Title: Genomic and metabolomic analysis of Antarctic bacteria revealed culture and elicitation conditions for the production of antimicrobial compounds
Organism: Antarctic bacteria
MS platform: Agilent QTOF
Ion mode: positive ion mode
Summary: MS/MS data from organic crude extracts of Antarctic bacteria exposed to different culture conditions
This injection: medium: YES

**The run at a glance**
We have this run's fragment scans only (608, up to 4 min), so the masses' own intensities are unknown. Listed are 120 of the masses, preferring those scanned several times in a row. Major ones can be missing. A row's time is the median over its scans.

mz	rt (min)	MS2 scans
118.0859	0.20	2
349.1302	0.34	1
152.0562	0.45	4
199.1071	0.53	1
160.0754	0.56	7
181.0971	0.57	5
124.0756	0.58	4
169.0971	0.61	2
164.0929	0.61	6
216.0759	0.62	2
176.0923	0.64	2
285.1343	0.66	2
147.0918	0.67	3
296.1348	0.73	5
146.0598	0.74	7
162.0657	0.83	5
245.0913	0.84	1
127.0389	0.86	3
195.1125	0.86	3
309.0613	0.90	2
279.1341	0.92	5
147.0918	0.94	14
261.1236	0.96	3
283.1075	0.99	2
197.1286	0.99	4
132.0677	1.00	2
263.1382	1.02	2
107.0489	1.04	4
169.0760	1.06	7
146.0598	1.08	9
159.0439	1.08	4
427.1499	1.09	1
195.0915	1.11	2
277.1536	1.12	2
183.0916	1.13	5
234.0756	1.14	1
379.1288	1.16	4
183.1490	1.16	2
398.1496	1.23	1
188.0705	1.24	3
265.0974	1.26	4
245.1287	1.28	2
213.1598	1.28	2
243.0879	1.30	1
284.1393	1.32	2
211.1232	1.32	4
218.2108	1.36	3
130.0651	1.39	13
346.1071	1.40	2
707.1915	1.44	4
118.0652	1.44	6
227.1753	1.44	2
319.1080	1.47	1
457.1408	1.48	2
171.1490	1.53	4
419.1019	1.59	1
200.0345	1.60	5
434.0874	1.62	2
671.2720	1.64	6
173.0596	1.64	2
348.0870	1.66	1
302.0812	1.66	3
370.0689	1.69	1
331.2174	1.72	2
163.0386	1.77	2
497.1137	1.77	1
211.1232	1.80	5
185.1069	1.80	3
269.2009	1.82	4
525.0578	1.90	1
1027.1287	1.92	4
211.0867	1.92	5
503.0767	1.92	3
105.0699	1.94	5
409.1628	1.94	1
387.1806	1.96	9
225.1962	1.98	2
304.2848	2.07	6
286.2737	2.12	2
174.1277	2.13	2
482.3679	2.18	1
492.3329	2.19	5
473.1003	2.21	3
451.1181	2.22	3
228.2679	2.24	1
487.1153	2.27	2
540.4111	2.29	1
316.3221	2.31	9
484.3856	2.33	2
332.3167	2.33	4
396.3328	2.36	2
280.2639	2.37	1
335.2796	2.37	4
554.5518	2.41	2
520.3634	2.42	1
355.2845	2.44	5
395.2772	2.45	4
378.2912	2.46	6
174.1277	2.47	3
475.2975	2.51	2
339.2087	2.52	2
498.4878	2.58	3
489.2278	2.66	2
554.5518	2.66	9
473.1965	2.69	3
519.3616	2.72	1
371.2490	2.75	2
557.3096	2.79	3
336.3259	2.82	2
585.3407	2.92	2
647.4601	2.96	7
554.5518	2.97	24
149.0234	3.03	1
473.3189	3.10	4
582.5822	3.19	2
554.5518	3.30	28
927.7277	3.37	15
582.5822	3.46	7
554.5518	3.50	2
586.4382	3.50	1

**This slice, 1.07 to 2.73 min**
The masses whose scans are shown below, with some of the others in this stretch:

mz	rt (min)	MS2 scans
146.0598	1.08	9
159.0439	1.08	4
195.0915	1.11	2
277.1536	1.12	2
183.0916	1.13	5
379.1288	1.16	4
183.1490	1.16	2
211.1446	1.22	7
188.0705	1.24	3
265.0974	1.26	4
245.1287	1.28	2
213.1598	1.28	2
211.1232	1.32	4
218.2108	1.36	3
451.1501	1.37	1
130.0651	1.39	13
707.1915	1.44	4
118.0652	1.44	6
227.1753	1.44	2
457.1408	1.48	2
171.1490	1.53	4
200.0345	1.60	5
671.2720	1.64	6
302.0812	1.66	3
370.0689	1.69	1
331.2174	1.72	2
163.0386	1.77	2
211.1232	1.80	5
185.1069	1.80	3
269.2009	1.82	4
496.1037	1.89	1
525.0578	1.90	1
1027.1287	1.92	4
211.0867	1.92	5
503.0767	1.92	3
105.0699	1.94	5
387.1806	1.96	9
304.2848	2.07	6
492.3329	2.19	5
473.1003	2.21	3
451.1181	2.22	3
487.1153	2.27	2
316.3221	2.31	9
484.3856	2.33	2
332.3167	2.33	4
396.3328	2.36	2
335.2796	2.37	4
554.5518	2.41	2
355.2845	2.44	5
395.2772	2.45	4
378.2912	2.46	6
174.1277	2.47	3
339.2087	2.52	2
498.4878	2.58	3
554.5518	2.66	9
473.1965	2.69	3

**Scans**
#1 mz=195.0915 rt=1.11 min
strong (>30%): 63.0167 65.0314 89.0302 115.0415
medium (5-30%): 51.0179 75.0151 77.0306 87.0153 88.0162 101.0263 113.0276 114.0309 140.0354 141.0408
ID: Ion formula C13H11N2+; adduct and structure open. This scan alone may not settle the call. Much of the strong signal is not assigned to this ion.

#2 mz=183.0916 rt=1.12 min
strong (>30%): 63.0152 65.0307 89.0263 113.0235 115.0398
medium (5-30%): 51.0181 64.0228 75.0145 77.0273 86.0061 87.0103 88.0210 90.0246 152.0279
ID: Ion formula probably C12H11N2+. This scan alone may not settle the call. Much of the strong signal is not assigned to this ion.

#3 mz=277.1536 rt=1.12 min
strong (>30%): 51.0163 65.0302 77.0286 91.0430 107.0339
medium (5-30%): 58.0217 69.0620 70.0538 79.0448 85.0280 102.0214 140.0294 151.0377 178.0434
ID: Ion formula C15H21N2O3+; adduct and structure open. This scan alone may not settle the call. Much of the strong signal is not assigned to this ion.

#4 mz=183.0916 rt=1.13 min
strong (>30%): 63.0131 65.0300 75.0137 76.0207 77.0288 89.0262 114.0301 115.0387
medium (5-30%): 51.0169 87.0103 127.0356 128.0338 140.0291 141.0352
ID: Ion formula probably C12H11N2+. This scan alone may not settle the call. Much of the strong signal is not assigned to this ion.

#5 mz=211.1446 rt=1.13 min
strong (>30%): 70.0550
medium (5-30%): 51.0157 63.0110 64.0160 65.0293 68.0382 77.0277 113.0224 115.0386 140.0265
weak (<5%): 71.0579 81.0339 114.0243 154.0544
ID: Ion formula probably C11H19N2O2+. This scan alone may not settle the call. Much of the strong signal is not assigned to this ion.

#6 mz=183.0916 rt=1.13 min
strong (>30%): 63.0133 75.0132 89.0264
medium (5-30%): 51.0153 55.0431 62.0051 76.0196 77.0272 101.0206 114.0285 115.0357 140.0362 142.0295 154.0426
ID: Ion formula probably C12H11N2+. This scan alone may not settle the call. Much of the strong signal is not assigned to this ion.

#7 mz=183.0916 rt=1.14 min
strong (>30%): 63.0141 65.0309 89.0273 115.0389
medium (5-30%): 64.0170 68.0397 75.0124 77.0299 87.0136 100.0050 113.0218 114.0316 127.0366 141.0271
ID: Ion formula probably C12H11N2+. This scan alone may not settle the call. Much of the strong signal is not assigned to this ion.

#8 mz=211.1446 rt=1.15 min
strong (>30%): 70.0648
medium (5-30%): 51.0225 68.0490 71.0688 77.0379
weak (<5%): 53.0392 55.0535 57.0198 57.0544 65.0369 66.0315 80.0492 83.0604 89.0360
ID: Tentatively Cyclo(proline-leucine), CC(C)CC1NC(=O)C2CCCN2C1=O or a related isomer (C11H18N2O2, [M+H]+). Estimated probability 0.52. Class: Carboxylic acids and derivatives.
Peaks:
77.0379 = C6H5+
70.0648 = C4H8N+
68.0490 = C4H6N+
51.0225 = C4H3+

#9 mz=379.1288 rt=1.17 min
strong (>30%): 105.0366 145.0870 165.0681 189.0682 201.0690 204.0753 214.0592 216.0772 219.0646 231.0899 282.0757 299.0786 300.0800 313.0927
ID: Formula candidates: C21H19N2O5+, score 0.11.

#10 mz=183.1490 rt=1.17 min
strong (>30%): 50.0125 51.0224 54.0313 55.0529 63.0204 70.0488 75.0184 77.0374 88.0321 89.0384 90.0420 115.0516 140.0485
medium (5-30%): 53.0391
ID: Ion formula probably C10H19N2O+. This scan alone may not settle the call. Much of the strong signal is not assigned to this ion.

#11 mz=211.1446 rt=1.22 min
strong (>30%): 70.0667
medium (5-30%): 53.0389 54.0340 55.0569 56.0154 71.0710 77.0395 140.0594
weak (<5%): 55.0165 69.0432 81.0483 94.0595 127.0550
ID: Ion formula C11H19N2O2+; adduct and structure open. This scan alone may not settle the call. Much of the strong signal is not assigned to this ion.

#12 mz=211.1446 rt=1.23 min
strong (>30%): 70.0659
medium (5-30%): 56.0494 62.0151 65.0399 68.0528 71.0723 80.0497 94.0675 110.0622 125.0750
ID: Likely formula C11H18N2O2 ([M+H]+, ion C11H19N2O2+). This scan alone may not settle the call. Estimated probability 0.81.
Peaks:
80.0497 = C5H6N+
70.0659 = C4H8N+
65.0399 = C5H5+
56.0494 = C3H6N+
Ranked candidates for C11H18N2O2 [M+H]+:
Cyclo(proline-leucine), CC(C)CC1NC(=O)C2CCCN2C1=O: 0.41
something else: 0.59

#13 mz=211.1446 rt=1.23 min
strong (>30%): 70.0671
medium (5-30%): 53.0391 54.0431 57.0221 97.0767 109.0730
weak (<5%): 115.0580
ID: Ion formula C11H19N2O2+; adduct and structure open. This scan alone may not settle the call. Much of the strong signal is not assigned to this ion.

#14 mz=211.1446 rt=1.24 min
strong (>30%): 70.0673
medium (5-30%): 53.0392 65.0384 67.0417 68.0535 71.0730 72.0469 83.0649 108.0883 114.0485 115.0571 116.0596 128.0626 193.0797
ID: Likely formula C11H18N2O2 ([M+H]+, ion C11H19N2O2+). Much of the strong signal is not assigned to this ion.

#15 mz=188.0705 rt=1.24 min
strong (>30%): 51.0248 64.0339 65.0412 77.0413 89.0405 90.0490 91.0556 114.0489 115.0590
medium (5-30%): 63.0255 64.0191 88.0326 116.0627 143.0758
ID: Ion formula C11H10NO2+; adduct and structure open. This scan alone may not settle the call. Much of the strong signal is not assigned to this ion.

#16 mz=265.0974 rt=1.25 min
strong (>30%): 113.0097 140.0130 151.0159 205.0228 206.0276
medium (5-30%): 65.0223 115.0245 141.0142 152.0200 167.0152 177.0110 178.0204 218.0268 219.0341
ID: Ion formula probably C16H13N2O2+. This scan alone may not settle the call. Much of the strong signal is not assigned to this ion.

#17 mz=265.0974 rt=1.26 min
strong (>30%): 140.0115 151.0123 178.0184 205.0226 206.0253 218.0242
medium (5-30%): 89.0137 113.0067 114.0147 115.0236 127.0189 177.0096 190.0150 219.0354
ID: Ion formula C16H13N2O2+; adduct and structure open. This scan alone may not settle the call. Much of the strong signal is not assigned to this ion.

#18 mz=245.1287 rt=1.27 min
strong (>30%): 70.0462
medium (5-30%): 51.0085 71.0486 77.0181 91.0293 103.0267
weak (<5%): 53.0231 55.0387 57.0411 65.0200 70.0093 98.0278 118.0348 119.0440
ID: Ion formula probably C14H17N2O2+. This scan alone may not settle the call. Much of the strong signal is not assigned to this ion.

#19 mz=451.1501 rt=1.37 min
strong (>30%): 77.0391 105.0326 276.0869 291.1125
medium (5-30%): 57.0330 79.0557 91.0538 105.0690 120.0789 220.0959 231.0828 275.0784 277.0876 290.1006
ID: Small ions: 77.0391 C6H5+, 57.0330 C3H5O+.

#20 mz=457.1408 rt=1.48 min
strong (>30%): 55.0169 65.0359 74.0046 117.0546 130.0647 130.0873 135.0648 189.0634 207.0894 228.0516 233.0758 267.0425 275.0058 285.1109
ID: Small ions: 130.0873 C6H12NO2+, 55.0169 C3H3O+. Formula candidates: C23H25N2O6S+, score 0.13.

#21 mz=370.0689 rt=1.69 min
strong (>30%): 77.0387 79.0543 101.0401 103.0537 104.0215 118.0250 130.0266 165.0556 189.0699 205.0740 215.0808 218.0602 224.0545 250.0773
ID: Small ions: 79.0543 C6H7+, 77.0387 C6H5+. Formula candidates: C14H16N3O7S+, score 0.48.

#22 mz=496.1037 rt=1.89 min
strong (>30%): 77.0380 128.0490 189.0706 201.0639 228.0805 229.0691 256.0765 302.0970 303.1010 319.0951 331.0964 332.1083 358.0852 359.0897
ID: Formula candidates: C25H22NO8S+, score 0.19.

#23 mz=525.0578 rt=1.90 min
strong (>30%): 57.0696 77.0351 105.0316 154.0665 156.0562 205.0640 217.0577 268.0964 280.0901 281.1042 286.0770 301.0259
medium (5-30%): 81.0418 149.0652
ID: Small ions: 57.0696 C4H9+.

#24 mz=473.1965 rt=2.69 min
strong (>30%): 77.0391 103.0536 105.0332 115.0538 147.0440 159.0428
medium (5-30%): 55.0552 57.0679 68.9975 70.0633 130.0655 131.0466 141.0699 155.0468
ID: Small ions: 141.0699 C11H9+, 130.0655 C9H8N+, 77.0391 C6H5+, 70.0633 C4H8N+, 55.0552 C4H7+. Commonly read as 130.0655 (indole methylene), 70.0633 (proline immonium), though other structures fit.

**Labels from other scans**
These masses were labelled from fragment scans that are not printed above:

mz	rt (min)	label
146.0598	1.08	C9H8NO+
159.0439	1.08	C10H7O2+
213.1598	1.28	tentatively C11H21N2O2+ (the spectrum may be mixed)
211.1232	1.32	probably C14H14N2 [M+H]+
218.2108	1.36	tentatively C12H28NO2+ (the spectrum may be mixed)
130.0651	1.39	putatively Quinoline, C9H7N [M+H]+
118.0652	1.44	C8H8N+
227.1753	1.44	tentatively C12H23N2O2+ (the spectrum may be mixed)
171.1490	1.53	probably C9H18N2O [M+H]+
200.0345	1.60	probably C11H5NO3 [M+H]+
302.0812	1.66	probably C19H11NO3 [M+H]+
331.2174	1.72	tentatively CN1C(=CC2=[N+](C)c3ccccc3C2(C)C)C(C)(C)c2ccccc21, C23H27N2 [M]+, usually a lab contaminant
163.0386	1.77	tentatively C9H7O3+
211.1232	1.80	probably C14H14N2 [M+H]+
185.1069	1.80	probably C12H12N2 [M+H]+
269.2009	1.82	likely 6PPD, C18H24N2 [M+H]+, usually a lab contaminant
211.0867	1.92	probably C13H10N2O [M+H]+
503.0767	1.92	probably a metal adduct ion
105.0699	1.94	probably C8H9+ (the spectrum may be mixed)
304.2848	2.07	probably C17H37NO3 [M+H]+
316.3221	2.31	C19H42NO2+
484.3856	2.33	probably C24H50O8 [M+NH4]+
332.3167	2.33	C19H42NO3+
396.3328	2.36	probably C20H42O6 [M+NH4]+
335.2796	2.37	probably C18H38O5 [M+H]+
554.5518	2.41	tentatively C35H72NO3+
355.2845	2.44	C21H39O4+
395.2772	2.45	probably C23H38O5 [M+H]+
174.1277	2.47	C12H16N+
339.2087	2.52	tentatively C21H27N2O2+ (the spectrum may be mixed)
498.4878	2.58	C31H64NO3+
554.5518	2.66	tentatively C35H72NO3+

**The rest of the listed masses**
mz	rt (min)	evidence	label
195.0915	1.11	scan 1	probably C13H11N2+ (the spectrum may be mixed)
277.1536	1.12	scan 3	probably C15H21N2O3+ (the spectrum may be mixed)
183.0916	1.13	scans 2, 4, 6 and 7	tentatively C12H11N2+ (the spectrum may be mixed)
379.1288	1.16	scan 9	unassigned
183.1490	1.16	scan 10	tentatively C10H19N2O+ (the spectrum may be mixed)
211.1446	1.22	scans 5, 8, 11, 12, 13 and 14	tentatively Cyclo(proline-leucine) or an isomer, C11H18N2O2 [M+H]+
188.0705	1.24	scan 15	probably C11H10NO2+ (the spectrum may be mixed)
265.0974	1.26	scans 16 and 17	tentatively C16H13N2O2+ (the spectrum may be mixed)
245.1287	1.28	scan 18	tentatively C14H17N2O2+ (the spectrum may be mixed)
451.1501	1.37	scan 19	unassigned
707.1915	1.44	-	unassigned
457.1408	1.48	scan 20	unassigned
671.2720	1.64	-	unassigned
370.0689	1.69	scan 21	unassigned
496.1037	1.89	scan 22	unassigned
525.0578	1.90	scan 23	unassigned
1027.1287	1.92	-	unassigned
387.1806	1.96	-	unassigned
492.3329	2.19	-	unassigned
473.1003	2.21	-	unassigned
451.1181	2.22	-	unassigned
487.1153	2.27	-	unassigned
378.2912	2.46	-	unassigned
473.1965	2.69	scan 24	unassigned